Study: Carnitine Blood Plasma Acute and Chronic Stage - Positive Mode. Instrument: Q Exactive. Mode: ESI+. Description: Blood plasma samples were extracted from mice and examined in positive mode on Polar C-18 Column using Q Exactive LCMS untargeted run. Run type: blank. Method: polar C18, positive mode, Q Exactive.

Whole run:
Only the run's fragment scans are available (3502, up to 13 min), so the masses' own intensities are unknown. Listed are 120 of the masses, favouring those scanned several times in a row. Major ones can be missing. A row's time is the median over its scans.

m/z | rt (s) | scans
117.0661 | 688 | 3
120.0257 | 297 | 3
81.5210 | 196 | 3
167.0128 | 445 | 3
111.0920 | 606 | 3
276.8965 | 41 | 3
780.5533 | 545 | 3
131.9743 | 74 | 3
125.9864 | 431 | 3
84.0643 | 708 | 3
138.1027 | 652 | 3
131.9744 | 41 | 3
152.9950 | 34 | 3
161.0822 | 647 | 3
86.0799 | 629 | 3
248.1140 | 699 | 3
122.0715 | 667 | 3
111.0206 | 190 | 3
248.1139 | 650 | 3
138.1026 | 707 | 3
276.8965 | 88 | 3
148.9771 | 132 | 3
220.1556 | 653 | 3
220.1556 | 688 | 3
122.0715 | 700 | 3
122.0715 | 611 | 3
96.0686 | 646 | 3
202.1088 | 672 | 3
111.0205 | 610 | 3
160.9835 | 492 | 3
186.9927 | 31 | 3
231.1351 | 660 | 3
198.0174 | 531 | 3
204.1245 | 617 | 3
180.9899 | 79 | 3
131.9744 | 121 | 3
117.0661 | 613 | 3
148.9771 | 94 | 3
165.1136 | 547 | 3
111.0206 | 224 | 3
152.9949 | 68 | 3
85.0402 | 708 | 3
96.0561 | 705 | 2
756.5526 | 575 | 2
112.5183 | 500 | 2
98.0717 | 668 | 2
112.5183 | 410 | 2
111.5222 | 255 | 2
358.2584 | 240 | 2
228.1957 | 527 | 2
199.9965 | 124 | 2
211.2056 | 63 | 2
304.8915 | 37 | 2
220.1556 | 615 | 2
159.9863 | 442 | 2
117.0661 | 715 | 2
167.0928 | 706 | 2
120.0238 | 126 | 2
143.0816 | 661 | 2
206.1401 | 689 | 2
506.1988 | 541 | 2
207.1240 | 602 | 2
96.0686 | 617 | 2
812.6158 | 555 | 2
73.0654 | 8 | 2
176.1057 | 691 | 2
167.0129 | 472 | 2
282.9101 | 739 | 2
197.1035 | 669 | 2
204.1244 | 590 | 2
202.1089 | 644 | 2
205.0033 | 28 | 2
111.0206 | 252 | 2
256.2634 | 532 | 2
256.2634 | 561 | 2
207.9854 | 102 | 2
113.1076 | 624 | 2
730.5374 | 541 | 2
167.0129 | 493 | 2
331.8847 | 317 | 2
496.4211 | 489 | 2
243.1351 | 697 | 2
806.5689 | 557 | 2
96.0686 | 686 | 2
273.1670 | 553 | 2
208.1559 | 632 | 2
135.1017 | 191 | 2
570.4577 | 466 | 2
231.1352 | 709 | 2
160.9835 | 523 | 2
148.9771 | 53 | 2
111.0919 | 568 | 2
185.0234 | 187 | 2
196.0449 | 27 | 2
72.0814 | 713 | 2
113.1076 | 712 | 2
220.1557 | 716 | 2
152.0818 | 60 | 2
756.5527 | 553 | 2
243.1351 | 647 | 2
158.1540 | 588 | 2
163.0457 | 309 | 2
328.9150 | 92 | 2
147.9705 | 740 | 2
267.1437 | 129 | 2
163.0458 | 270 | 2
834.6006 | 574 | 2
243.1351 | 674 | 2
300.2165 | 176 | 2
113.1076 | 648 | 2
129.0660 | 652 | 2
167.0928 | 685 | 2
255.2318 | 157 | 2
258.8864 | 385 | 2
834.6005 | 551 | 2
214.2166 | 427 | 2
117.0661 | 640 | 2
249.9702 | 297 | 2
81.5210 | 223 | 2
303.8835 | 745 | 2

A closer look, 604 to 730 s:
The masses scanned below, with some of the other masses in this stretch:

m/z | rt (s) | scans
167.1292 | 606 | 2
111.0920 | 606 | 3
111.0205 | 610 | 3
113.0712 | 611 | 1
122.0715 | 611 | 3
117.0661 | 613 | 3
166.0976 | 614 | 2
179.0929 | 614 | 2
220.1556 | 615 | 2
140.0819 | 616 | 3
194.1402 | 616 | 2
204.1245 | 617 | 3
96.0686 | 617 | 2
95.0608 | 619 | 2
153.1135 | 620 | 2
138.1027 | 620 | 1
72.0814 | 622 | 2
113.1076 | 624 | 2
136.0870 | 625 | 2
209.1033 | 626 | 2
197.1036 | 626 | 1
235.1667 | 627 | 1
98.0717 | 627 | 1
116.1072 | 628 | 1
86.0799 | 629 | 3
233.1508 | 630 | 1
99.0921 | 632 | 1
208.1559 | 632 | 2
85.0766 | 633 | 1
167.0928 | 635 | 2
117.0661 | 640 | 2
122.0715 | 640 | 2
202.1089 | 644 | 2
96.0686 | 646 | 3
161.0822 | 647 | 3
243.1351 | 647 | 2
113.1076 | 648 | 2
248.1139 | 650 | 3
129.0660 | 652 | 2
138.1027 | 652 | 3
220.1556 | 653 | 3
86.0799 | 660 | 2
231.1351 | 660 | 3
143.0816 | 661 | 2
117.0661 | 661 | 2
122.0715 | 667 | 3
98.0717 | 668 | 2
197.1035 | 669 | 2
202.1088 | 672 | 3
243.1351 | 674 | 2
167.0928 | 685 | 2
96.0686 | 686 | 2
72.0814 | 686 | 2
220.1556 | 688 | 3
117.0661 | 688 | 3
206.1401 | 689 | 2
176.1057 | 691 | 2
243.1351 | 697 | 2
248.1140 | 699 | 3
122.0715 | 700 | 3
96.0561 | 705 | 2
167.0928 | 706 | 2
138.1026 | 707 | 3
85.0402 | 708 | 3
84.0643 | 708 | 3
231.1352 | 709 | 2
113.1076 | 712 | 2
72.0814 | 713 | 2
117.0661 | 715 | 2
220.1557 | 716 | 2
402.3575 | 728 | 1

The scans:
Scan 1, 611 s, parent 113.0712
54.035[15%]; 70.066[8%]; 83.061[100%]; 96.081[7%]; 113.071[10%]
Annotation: Ion formula C5H9N2O+; adduct and structure open. Estimated probability 1.00.
Candidates for C5H8N2O [M+H]+, with the chance of each: 0.24 2H-pyrimidin-1-ylmethanol, OCN1C=CC=NC1 | 0.03 N#CCCN1COC1 (in silico) | 0.73 not listed
Peak assignments: m/z 54.035 C3H4N+ (loss of C2H5NO) | m/z 70.066 C4H8N+ (loss of HNCO) | m/z 83.061 C4H7N2+ (loss of CH2O) | m/z 113.071 precursor

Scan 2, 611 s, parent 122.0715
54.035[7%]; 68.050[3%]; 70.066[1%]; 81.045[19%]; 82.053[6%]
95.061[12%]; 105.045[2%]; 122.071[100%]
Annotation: Ion formula C6H8N3+; adduct and structure open. Estimated probability 1.00.
Peak assignments: m/z 54.035 C3H4N+ (loss of C3H4N2) | m/z 68.050 C4H6N+ (loss of C2H2N2) | m/z 81.045 C4H5N2+ (loss of C2H3N) | m/z 95.061 C5H7N2+ (loss of HCN) | m/z 105.045 C6H5N2+ (loss of NH3) | m/z 122.071 precursor

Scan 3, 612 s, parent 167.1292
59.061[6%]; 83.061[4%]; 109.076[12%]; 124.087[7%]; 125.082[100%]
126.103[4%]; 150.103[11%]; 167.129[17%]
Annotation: Ion formula C8H15N4+; adduct and structure open. Estimated probability 1.00.
Peak assignments: m/z 59.061 C2H7N2+ (loss of C6H8N2) | m/z 83.061 C4H7N2+ (loss of C4H8N2) | m/z 109.076 C6H9N2+ (loss of C2H6N2) | m/z 124.087 C6H10N3+ (loss of C2H5N) | m/z 125.082 C5H9N4+ (loss of C3H6) | m/z 126.103 C6H12N3+ (loss of C2H3N) | m/z 150.103 C8H12N3+ (loss of NH3) | m/z 167.129 precursor

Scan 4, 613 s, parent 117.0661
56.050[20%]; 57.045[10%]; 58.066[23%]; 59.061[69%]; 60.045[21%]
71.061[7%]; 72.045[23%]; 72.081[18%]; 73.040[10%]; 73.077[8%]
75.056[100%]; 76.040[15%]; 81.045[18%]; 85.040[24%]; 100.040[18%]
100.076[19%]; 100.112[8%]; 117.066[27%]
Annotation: Likely formula C4H8N2O2 ([M+H]+, ion C4H9N2O2+). Estimated probability 0.92.
Candidates for C4H8N2O2 [M+H]+, with the chance of each: 0.14 CC(=O)NNC(C)=O | 0.04 N-Acetylglycinamide, CC(=O)NCC(N)=O | 0.82 not listed
Peak assignments: m/z 56.050 C3H6N+ (loss of CH3NO2) | m/z 57.045 C2H5N2+ (loss of C2H4O2) | m/z 58.066 C3H8N+ (loss of CHNO2) | m/z 59.061 C2H7N2+ (loss of C2H2O2) | m/z 60.045 C2H6NO+ (loss of C2H3NO) | m/z 71.061 C3H7N2+ (loss of CH2O2) | m/z 72.045 C3H6NO+ (loss of CH3NO) | m/z 73.040 C2H5N2O+ (loss of C2H4O) | m/z 73.077 C3H9N2+ (loss of CO2) | m/z 75.056 C2H7N2O+ (loss of C2H2O) | m/z 76.040 C2H6NO2+ (loss of C2H3N) | m/z 81.045 C4H5N2+ (loss of 2 H2O) | m/z 85.040 C3H5N2O+ (loss of CH4O) | m/z 100.040 C4H6NO2+ (loss of NH3) | m/z 117.066 precursor

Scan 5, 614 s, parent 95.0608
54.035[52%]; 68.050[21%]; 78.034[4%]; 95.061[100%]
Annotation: Ion formula C5H7N2+; adduct and structure open. Estimated probability 1.00.
Peak assignments: m/z 54.035 C3H4N+ (loss of C2H3N) | m/z 68.050 C4H6N+ (loss of HCN) | m/z 78.034 C5H4N+ (loss of NH3) | m/z 95.061 precursor

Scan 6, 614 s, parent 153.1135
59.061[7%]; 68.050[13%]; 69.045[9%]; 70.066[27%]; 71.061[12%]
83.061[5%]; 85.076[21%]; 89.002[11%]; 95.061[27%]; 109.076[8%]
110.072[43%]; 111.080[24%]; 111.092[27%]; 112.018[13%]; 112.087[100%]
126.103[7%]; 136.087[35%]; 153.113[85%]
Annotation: Ion formula C7H13N4+; adduct and structure open. Estimated probability 0.94.
Peak assignments: m/z 59.061 C2H7N2+ (loss of C5H6N2) | m/z 68.050 C4H6N+ (loss of C3H7N3) | m/z 69.045 C3H5N2+ (loss of C4H8N2) | m/z 70.066 C4H8N+ (loss of C3H5N3) | m/z 71.061 C3H7N2+ (loss of C4H6N2) | m/z 83.061 C4H7N2+ (loss of C3H6N2) | m/z 85.076 C4H9N2+ (loss of C3H4N2) | m/z 95.061 C5H7N2+ (loss of C2H6N2) | m/z 109.076 C6H9N2+ (loss of CH4N2) | m/z 110.072 C5H8N3+ (loss of C2H5N) | m/z 111.092 C6H11N2+ (loss of CH2N2) | m/z 112.087 C5H10N3+ (loss of C2H3N) | m/z 126.103 C6H12N3+ (loss of HCN) | m/z 136.087 C7H10N3+ (loss of NH3) | m/z 153.113 precursor

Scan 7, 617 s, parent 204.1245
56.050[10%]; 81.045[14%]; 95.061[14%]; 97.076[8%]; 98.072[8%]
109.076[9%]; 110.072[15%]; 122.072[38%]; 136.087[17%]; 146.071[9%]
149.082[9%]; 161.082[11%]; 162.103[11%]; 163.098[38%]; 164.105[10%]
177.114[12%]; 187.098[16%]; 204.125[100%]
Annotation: Ion formula C10H14N5+; adduct and structure open. Estimated probability 1.00.
Peak assignments: m/z 56.050 C3H6N+ (loss of C7H8N4) | m/z 81.045 C4H5N2+ (loss of C6H9N3) | m/z 95.061 C5H7N2+ (loss of C5H7N3) | m/z 97.076 C5H9N2+ (loss of C5H5N3) | m/z 98.072 C4H8N3+ (loss of C6H6N2) | m/z 109.076 C6H9N2+ (loss of C4H5N3) | m/z 110.072 C5H8N3+ (loss of C5H6N2) | m/z 122.072 C6H8N3+ (loss of C4H6N2) | m/z 136.087 C7H10N3+ (loss of C3H4N2) | m/z 146.071 C8H8N3+ (loss of C2H6N2) | m/z 149.082 C7H9N4+ (loss of C3H5N) | m/z 161.082 C8H9N4+ (loss of C2H5N) | m/z 162.103 C9H12N3+ (loss of CH2N2) | m/z 163.098 C8H11N4+ (loss of C2H3N) | m/z 164.105 C8H12N4+• | m/z 187.098 C10H11N4+ (loss of NH3) | m/z 204.125 precursor

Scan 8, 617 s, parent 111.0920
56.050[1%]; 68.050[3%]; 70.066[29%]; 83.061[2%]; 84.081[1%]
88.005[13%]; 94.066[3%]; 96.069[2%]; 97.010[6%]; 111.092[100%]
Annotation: Ion formula C6H11N2+; adduct and structure open. Estimated probability 1.00.
Peak assignments: m/z 56.050 C3H6N+ (loss of C3H5N) | m/z 68.050 C4H6N+ (loss of C2H5N) | m/z 70.066 C4H8N+ (loss of C2H3N) | m/z 83.061 C4H7N2+ (loss of C2H4) | m/z 84.081 C5H10N+ (loss of HCN) | m/z 94.066 C6H8N+ (loss of NH3) | m/z 111.092 precursor

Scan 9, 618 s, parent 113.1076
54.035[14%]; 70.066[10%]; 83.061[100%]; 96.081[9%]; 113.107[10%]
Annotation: Likely formula C6H12N2 ([M+H]+, ion C6H13N2+). Estimated probability 0.97.
Peak assignments: m/z 54.035 C3H4N+ (loss of C3H9N) | m/z 70.066 C4H8N+ (loss of C2H5N) | m/z 83.061 C4H7N2+ (loss of C2H6) | m/z 96.081 C6H10N+ (loss of NH3) | m/z 113.107 precursor

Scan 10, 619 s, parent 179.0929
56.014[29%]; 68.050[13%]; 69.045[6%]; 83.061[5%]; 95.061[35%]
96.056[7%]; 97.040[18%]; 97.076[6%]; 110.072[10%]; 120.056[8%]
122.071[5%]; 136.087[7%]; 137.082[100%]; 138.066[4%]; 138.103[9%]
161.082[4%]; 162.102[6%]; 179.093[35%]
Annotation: Ion formula C8H11N4O+; adduct and structure open. Estimated probability 0.97.
Peak assignments: m/z 56.014 C2H2NO+ (loss of C6H9N3) | m/z 68.050 C4H6N+ (loss of C4H5N3O) | m/z 69.045 C3H5N2+ (loss of C5H6N2O) | m/z 83.061 C4H7N2+ (loss of C4H4N2O) | m/z 95.061 C5H7N2+ (loss of C3H4N2O) | m/z 96.056 C4H6N3+ (loss of C4H5NO) | m/z 97.040 C4H5N2O+ (loss of C4H6N2) | m/z 97.076 C5H9N2+ (loss of C3H2N2O) | m/z 110.072 C5H8N3+ (loss of C3H3NO) | m/z 120.056 C6H6N3+ (loss of C2H5NO) | m/z 122.071 C6H8N3+ (loss of C2H3NO) | m/z 136.087 C7H10N3+ (loss of HNCO) | m/z 137.082 C6H9N4+ (loss of C2H2O) | m/z 138.066 C6H8N3O+ (loss of C2H3N) | m/z 161.082 C8H9N4+ (loss of H2O) | m/z 179.093 precursor

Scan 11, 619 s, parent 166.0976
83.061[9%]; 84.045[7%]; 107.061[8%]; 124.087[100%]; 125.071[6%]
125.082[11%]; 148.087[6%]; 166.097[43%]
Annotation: Likely formula C8H11N3O ([M+H]+, ion C8H12N3O+). Estimated probability 0.88.
Candidates for C8H11N3O [M+H]+, with the chance of each: 0.09 N-(2,5-dimethylpyrimidin-4-yl)acetamide, CC(=O)Nc1nc(C)ncc1C (in silico) | 0.04 CC(=O)Nc1cnc(C)nc1C (in silico) | 0.04 CC(=O)Nc1nc(C)cnc1C (in silico) | 0.83 not listed
Peak assignments: m/z 83.061 C4H7N2+ (loss of C4H5NO) | m/z 84.045 C4H6NO+ (loss of C4H6N2) | m/z 107.061 C6H7N2+ (loss of C2H5NO) | m/z 124.087 C6H10N3+ (loss of C2H2O) | m/z 125.071 C6H9N2O+ (loss of C2H3N) | m/z 148.087 C8H10N3+ (loss of H2O) | m/z 166.097 precursor

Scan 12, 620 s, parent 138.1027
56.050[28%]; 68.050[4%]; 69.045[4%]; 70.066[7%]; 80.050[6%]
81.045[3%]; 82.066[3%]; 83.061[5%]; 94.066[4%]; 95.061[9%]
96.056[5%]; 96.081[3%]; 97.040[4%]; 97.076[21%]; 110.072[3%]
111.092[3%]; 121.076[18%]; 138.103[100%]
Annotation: Ion formula C7H12N3+; adduct and structure open. Estimated probability 1.00.
Peak assignments: m/z 56.050 C3H6N+ (loss of C4H6N2) | m/z 68.050 C4H6N+ (loss of C3H6N2) | m/z 69.045 C3H5N2+ (loss of C4H7N) | m/z 70.066 C4H8N+ (loss of C3H4N2) | m/z 80.050 C5H6N+ (loss of C2H6N2) | m/z 81.045 C4H5N2+ (loss of C3H7N) | m/z 82.066 C5H8N+ (loss of C2H4N2) | m/z 83.061 C4H7N2+ (loss of C3H5N) | m/z 94.066 C6H8N+ (loss of CH4N2) | m/z 95.061 C5H7N2+ (loss of C2H5N) | m/z 96.056 C4H6N3+ (loss of C3H6) | m/z 96.081 C6H10N+ (loss of CH2N2) | m/z 97.076 C5H9N2+ (loss of C2H3N) | m/z 110.072 C5H8N3+ (loss of C2H4) | m/z 111.092 C6H11N2+ (loss of HCN) | m/z 121.076 C7H9N2+ (loss of NH3) | m/z 138.103 precursor

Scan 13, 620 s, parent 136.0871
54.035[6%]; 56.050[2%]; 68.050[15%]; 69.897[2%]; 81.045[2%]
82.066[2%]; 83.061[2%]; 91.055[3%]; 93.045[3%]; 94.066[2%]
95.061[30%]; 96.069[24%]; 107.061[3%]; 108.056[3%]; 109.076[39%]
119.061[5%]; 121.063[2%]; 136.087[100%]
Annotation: Ion formula C7H10N3+; adduct and structure open. Estimated probability 1.00.
Peak assignments: m/z 54.035 C3H4N+ (loss of C4H6N2) | m/z 56.050 C3H6N+ (loss of C4H4N2) | m/z 68.050 C4H6N+ (loss of C3H4N2) | m/z 81.045 C4H5N2+ (loss of C3H5N) | m/z 82.066 C5H8N+ (loss of C2H2N2) | m/z 83.061 C4H7N2+ (loss of C3H3N) | m/z 93.045 C5H5N2+ (loss of C2H5N) | m/z 94.066 C6H8N+ (loss of CH2N2) | m/z 95.061 C5H7N2+ (loss of C2H3N) | m/z 107.061 C6H7N2+ (loss of CH3N) | m/z 108.056 C5H6N3+ (loss of C2H4) | m/z 109.076 C6H9N2+ (loss of HCN) | m/z 119.061 C7H7N2+ (loss of NH3) | m/z 136.087 precursor

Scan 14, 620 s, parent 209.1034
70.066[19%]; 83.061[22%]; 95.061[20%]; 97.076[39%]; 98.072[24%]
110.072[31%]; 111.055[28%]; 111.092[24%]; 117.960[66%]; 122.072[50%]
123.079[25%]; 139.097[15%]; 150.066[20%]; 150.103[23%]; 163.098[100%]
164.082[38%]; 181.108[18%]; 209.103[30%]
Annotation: Ion formula C9H13N4O2+; adduct and structure open. Estimated probability 0.99.
Candidates for C9H14N4O3 [M+H-H2O]+, with the chance of each: 0.22 Carnosine, NCCC(=O)NC(Cc1cnc[nH]1)C(=O)O | 0.78 not listed
Peak assignments: m/z 70.066 C4H8N+ (loss of C5H5N3O2) | m/z 83.061 C4H7N2+ (loss of C5H6N2O2) | m/z 95.061 C5H7N2+ (loss of C4H6N2O2) | m/z 97.076 C5H9N2+ (loss of C4H4N2O2) | m/z 98.072 C4H8N3+ (loss of C5H5NO2) | m/z 110.072 C5H8N3+ (loss of C4H5NO2) | m/z 111.055 C5H7N2O+ (loss of C4H6N2O) | m/z 111.092 C6H11N2+ (loss of C3H2N2O2) | m/z 122.072 C6H8N3+ (loss of C3H5NO2) | m/z 123.079 C6H9N3+• | m/z 139.097 C6H11N4+ (loss of C3H2O2) | m/z 150.066 C7H8N3O+ (loss of C2H5NO) | m/z 150.103 C8H12N3+ (loss of CHNO2) | m/z 163.098 C8H11N4+ (loss of CH2O2) | m/z 164.082 C8H10N3O+ (loss of CH3NO) | m/z 181.108 C8H13N4O+ (loss of CO) | m/z 209.103 precursor

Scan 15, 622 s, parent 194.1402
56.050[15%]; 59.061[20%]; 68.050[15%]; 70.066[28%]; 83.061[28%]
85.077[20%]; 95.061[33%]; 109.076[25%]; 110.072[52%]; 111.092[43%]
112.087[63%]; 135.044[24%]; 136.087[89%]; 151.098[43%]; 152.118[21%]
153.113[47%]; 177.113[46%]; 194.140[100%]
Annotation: Ion formula C9H16N5+; adduct and structure open. Estimated probability 1.00.
Peak assignments: m/z 56.050 C3H6N+ (loss of C6H10N4) | m/z 59.061 C2H7N2+ (loss of C7H9N3) | m/z 68.050 C4H6N+ (loss of C5H10N4) | m/z 70.066 C4H8N+ (loss of C5H8N4) | m/z 83.061 C4H7N2+ (loss of C5H9N3) | m/z 85.077 C4H9N2+ (loss of C5H7N3) | m/z 95.061 C5H7N2+ (loss of C4H9N3) | m/z 109.076 C6H9N2+ (loss of C3H7N3) | m/z 110.072 C5H8N3+ (loss of C4H8N2) | m/z 111.092 C6H11N2+ (loss of C3H5N3) | m/z 112.087 C5H10N3+ (loss of C4H6N2) | m/z 136.087 C7H10N3+ (loss of C2H6N2) | m/z 151.098 C7H11N4+ (loss of C2H5N) | m/z 152.118 C8H14N3+ (loss of CH2N2) | m/z 153.113 C7H13N4+ (loss of C2H3N) | m/z 194.140 precursor

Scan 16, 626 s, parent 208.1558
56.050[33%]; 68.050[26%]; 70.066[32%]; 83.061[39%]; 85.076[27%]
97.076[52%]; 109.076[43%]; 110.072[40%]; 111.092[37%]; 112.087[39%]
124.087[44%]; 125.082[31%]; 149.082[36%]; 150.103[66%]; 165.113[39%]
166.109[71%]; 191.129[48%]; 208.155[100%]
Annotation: Ion formula C10H18N5+; adduct and structure open. Estimated probability 0.93.
Peak assignments: m/z 56.050 C3H6N+ (loss of C7H12N4) | m/z 68.050 C4H6N+ (loss of C6H12N4) | m/z 70.066 C4H8N+ (loss of C6H10N4) | m/z 83.061 C4H7N2+ (loss of C6H11N3) | m/z 85.076 C4H9N2+ (loss of C6H9N3) | m/z 97.076 C5H9N2+ (loss of C5H9N3) | m/z 109.076 C6H9N2+ (loss of C4H9N3) | m/z 110.072 C5H8N3+ (loss of C5H10N2) | m/z 111.092 C6H11N2+ (loss of C4H7N3) | m/z 112.087 C5H10N3+ (loss of C5H8N2) | m/z 124.087 C6H10N3+ (loss of C4H8N2) | m/z 125.082 C5H9N4+ (loss of C5H9N) | m/z 150.103 C8H12N3+ (loss of C2H6N2) | m/z 165.113 C8H13N4+ (loss of C2H5N) | m/z 166.109 C7H12N5+ (loss of C3H6) | m/z 208.155 precursor

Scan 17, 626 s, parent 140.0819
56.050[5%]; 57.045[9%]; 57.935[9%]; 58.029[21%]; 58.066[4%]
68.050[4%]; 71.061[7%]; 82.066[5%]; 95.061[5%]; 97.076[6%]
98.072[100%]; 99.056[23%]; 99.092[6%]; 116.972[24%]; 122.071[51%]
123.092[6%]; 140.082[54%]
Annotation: Ion formula C6H10N3O+; adduct and structure open. Estimated probability 0.99.
Peak assignments: m/z 56.050 C3H6N+ (loss of C3H4N2O) | m/z 57.045 C2H5N2+ (loss of C4H5NO) | m/z 58.029 C2H4NO+ (loss of C4H6N2) | m/z 58.066 C3H8N+ (loss of C3H2N2O) | m/z 68.050 C4H6N+ (loss of C2H4N2O) | m/z 71.061 C3H7N2+ (loss of C3H3NO) | m/z 82.066 C5H8N+ (loss of CH2N2O) | m/z 95.061 C5H7N2+ (loss of CH3NO) | m/z 97.076 C5H9N2+ (loss of HNCO) | m/z 98.072 C4H8N3+ (loss of C2H2O) | m/z 99.056 C4H7N2O+ (loss of C2H3N) | m/z 122.071 C6H8N3+ (loss of H2O) | m/z 140.082 precursor

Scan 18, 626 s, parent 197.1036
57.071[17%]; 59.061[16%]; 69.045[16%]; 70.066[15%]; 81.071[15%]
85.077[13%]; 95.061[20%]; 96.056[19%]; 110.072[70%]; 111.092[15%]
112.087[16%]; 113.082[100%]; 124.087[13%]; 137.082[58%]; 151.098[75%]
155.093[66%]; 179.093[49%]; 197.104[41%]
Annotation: Best ion formula, uncertain: C8H13N4O2+. Estimated probability 0.77.
Peak assignments: m/z 57.071 C4H9+ (loss of C4H4N4O2) | m/z 59.061 C2H7N2+ (loss of C6H6N2O2) | m/z 69.045 C3H5N2+ (loss of C5H8N2O2) | m/z 70.066 C4H8N+ (loss of C4H5N3O2) | m/z 81.071 C6H9+ (loss of C2H4N4O2) | m/z 85.077 C4H9N2+ (loss of C4H4N2O2) | m/z 95.061 C5H7N2+ (loss of C3H6N2O2) | m/z 96.056 C4H6N3+ (loss of C4H7NO2) | m/z 110.072 C5H8N3+ (loss of C3H5NO2) | m/z 111.092 C6H11N2+ (loss of C2H2N2O2) | m/z 112.087 C5H10N3+ (loss of C3H3NO2) | m/z 113.082 C4H9N4+ (loss of C4H4O2) | m/z 124.087 C6H10N3+ (loss of C2H3NO2) | m/z 137.082 C6H9N4+ (loss of C2H4O2) | m/z 151.098 C7H11N4+ (loss of CH2O2) | m/z 155.093 C6H11N4O+ (loss of C2H2O) | m/z 179.093 C8H11N4O+ (loss of H2O) | m/z 197.104 precursor

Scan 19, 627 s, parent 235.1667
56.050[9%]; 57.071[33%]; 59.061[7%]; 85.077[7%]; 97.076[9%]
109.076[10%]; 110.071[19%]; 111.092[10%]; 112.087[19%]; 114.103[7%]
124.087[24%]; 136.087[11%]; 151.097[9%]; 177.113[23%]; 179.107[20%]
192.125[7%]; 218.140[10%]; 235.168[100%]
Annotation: Ion formula C11H19N6+; adduct and structure open. This ion alone may not settle the call. Estimated probability 0.96.
Peak assignments: m/z 56.050 C3H6N+ (loss of C8H13N5) | m/z 57.071 C4H9+ (loss of C7H10N6) | m/z 59.061 C2H7N2+ (loss of C9H12N4) | m/z 85.077 C4H9N2+ (loss of C7H10N4) | m/z 97.076 C5H9N2+ (loss of C6H10N4) | m/z 109.076 C6H9N2+ (loss of C5H10N4) | m/z 110.071 C5H8N3+ (loss of C6H11N3) | m/z 111.092 C6H11N2+ (loss of C5H8N4) | m/z 112.087 C5H10N3+ (loss of C6H9N3) | m/z 114.103 C5H12N3+ (loss of C6H7N3) | m/z 124.087 C6H10N3+ (loss of C5H9N3) | m/z 136.087 C7H10N3+ (loss of C4H9N3) | m/z 192.125 C9H14N5+ (loss of C2H5N) | m/z 218.140 C11H16N5+ (loss of NH3) | m/z 235.168 precursor

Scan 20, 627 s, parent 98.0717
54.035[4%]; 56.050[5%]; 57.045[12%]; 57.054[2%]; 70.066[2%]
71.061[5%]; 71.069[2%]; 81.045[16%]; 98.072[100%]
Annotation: Ion formula C4H8N3+; adduct and structure open. Estimated probability 1.00.
Peak assignments: m/z 54.035 C3H4N+ (loss of CH4N2) | m/z 56.050 C3H6N+ (loss of CH2N2) | m/z 57.045 C2H5N2+ (loss of C2H3N) | m/z 71.061 C3H7N2+ (loss of HCN) | m/z 81.045 C4H5N2+ (loss of NH3) | m/z 98.072 precursor

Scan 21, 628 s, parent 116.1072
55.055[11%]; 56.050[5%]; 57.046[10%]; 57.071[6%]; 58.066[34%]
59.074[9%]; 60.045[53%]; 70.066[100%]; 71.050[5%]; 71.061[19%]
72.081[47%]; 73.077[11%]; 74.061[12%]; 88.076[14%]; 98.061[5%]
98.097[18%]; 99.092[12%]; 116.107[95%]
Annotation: Ion formula C6H14NO+; adduct and structure open. Estimated probability 1.00.
Peak assignments: m/z 55.055 C4H7+ (loss of C2H7NO) | m/z 56.050 C3H6N+ (loss of C3H8O) | m/z 57.071 C4H9+ (loss of C2H5NO) | m/z 58.066 C3H8N+ (loss of C3H6O) | m/z 60.045 C2H6NO+ (loss of C4H8) | m/z 70.066 C4H8N+ (loss of C2H6O) | m/z 71.050 C4H7O+ (loss of C2H7N) | m/z 72.081 C4H10N+ (loss of C2H4O) | m/z 74.061 C3H8NO+ (loss of C3H6) | m/z 88.076 C4H10NO+ (loss of C2H4) | m/z 98.097 C6H12N+ (loss of H2O) | m/z 116.107 precursor

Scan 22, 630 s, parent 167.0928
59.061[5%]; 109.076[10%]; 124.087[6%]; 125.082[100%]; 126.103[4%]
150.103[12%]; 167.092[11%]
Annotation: Likely formula C7H10N4O ([M+H]+, ion C7H11N4O+). Estimated probability 0.91.
Candidates for C7H10N4O [M+H]+, with the chance of each: 0.09 CC(=O)Nc1nc(C)nc(C)n1 (in silico) | 0.05 CC(=O)Nc1nnc(C)c(C)n1 (in silico) | 0.04 N-(4-amino-2-methylpyrimidin-5-yl)acetamide, CC(=O)Nc1cnc(C)nc1N | 0.82 not listed
Peak assignments: m/z 59.061 C2H7N2+ (loss of C5H4N2O) | m/z 109.076 C6H9N2+ (loss of CH2N2O) | m/z 124.087 C6H10N3+ (loss of HNCO) | m/z 125.082 C5H9N4+ (loss of C2H2O) | m/z 167.092 precursor

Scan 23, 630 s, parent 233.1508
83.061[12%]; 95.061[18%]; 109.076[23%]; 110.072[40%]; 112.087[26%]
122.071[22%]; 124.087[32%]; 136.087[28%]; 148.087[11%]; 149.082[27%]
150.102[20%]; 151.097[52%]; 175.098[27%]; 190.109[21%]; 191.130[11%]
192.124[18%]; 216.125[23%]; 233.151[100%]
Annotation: Ion formula C11H17N6+; adduct and structure open. This ion alone may not settle the call. Estimated probability 0.98.
Peak assignments: m/z 83.061 C4H7N2+ (loss of C7H10N4) | m/z 95.061 C5H7N2+ (loss of C6H10N4) | m/z 109.076 C6H9N2+ (loss of C5H8N4) | m/z 110.072 C5H8N3+ (loss of C6H9N3) | m/z 112.087 C5H10N3+ (loss of C6H7N3) | m/z 122.071 C6H8N3+ (loss of C5H9N3) | m/z 124.087 C6H10N3+ (loss of C5H7N3) | m/z 136.087 C7H10N3+ (loss of C4H7N3) | m/z 148.087 C8H10N3+ (loss of C3H7N3) | m/z 149.082 C7H9N4+ (loss of C4H8N2) | m/z 150.102 C8H12N3+ (loss of C3H5N3) | m/z 151.097 C7H11N4+ (loss of C4H6N2) | m/z 175.098 C9H11N4+ (loss of C2H6N2) | m/z 190.109 C9H12N5+ (loss of C2H5N) | m/z 191.130 C10H15N4+ (loss of CH2N2) | m/z 192.124 C9H14N5+ (loss of C2H3N) | m/z 216.125 C11H14N5+ (loss of NH3) | m/z 233.151 precursor

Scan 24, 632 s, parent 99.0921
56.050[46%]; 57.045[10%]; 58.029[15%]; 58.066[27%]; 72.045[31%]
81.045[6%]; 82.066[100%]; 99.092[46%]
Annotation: Ion formula C5H11N2+; adduct and structure open. Estimated probability 0.99.
Peak assignments: m/z 56.050 C3H6N+ (loss of C2H5N) | m/z 57.045 C2H5N2+ (loss of C3H6) | m/z 58.066 C3H8N+ (loss of C2H3N) | m/z 82.066 C5H8N+ (loss of NH3) | m/z 99.092 precursor

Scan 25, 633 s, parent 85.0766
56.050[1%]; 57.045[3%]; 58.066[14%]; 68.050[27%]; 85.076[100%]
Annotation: Ion formula C4H9N2+; adduct and structure open. Estimated probability 1.00.
Candidates for C4H8N2 [M+H]+, with the chance of each: 0.23 4-aminobutanenitrile, N#CCCCN | 0.04 3,4-dihydro-2H-pyrrol-5-amine, NC1=NCCC1 | 0.73 not listed
Peak assignments: m/z 56.050 C3H6N+ (loss of CH3N) | m/z 57.045 C2H5N2+ (loss of C2H4) | m/z 58.066 C3H8N+ (loss of HCN) | m/z 68.050 C4H6N+ (loss of NH3) | m/z 85.076 precursor

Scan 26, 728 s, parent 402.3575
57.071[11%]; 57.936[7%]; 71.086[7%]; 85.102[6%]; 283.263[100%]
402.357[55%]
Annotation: Ion formula C23H48NO4+; adduct and structure open. Estimated probability 0.99.
Candidates for C23H48NO4 [M]+, with the chance of each: 0.20 2-hexadecanoyloxyethyl-bis(2-hydroxyethyl)-methylazanium, CCCCCCCCCCCCCCCC(=O)OCC[N+](C)(CCO)CCO | 0.80 not listed
Peak assignments: m/z 57.071 C4H9+ | m/z 71.086 C5H11+ | m/z 85.102 C6H13+ | m/z 283.263 C18H35O2+ (loss of C5H13NO2) | m/z 402.357 precursor

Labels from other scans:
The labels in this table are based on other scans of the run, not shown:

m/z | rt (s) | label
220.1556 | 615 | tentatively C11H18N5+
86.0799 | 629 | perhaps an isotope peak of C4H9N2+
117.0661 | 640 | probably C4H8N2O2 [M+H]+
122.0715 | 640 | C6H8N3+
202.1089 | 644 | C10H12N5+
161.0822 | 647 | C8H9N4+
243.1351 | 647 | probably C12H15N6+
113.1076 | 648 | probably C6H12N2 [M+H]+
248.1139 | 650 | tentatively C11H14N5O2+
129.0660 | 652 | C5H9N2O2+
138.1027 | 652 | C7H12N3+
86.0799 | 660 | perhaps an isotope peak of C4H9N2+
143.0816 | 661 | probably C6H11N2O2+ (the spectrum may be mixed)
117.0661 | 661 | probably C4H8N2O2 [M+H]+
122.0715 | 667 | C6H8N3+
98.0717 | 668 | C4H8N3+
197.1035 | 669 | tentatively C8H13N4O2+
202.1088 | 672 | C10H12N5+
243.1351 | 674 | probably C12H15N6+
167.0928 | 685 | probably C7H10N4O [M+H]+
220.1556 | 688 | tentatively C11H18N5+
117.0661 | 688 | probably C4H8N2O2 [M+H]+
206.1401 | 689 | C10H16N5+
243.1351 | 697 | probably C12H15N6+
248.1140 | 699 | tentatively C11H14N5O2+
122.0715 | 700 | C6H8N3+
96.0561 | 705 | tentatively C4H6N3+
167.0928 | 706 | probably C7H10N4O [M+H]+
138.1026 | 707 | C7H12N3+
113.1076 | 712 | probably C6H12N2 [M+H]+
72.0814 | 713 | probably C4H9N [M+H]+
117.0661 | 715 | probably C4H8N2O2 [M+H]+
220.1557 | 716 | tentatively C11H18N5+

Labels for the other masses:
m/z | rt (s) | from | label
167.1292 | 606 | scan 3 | C8H15N4+
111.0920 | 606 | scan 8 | C6H11N2+
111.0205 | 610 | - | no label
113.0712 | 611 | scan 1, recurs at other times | C5H9N2O+ (perhaps background, or a peak's tail)
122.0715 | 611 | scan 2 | C6H8N3+
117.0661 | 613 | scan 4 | probably C4H8N2O2 [M+H]+
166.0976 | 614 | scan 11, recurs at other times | probably C8H11N3O [M+H]+ (perhaps background, or a peak's tail)
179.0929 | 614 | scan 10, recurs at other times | C8H11N4O+ (perhaps background, or a peak's tail)
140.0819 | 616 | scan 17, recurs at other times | C6H10N3O+ (perhaps background, or a peak's tail)
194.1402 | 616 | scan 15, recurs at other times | C9H16N5+ (perhaps background, or a peak's tail)
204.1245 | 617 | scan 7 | C10H14N5+
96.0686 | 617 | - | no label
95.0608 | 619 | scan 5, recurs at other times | C5H7N2+ (perhaps background, or a peak's tail)
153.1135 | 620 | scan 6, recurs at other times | C7H13N4+ (perhaps background, or a peak's tail)
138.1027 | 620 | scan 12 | C7H12N3+
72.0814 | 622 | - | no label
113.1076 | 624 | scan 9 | probably C6H12N2 [M+H]+
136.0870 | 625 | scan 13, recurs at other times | C7H10N3+ (perhaps background, or a peak's tail)
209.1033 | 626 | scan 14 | C9H13N4O2+
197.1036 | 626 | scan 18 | tentatively C8H13N4O2+
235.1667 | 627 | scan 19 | probably C11H19N6+
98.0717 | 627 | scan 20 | C4H8N3+
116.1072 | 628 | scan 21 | C6H14NO+
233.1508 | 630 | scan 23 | probably C11H17N6+
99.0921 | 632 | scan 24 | C5H11N2+
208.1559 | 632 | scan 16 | C10H18N5+
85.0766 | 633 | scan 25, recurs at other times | C4H9N2+ (perhaps background, or a peak's tail)
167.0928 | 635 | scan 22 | probably C7H10N4O [M+H]+
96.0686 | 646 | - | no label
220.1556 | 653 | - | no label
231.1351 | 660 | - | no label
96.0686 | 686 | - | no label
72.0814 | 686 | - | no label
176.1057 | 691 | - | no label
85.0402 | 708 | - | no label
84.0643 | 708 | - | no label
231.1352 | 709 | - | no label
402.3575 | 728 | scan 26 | C23H48NO4+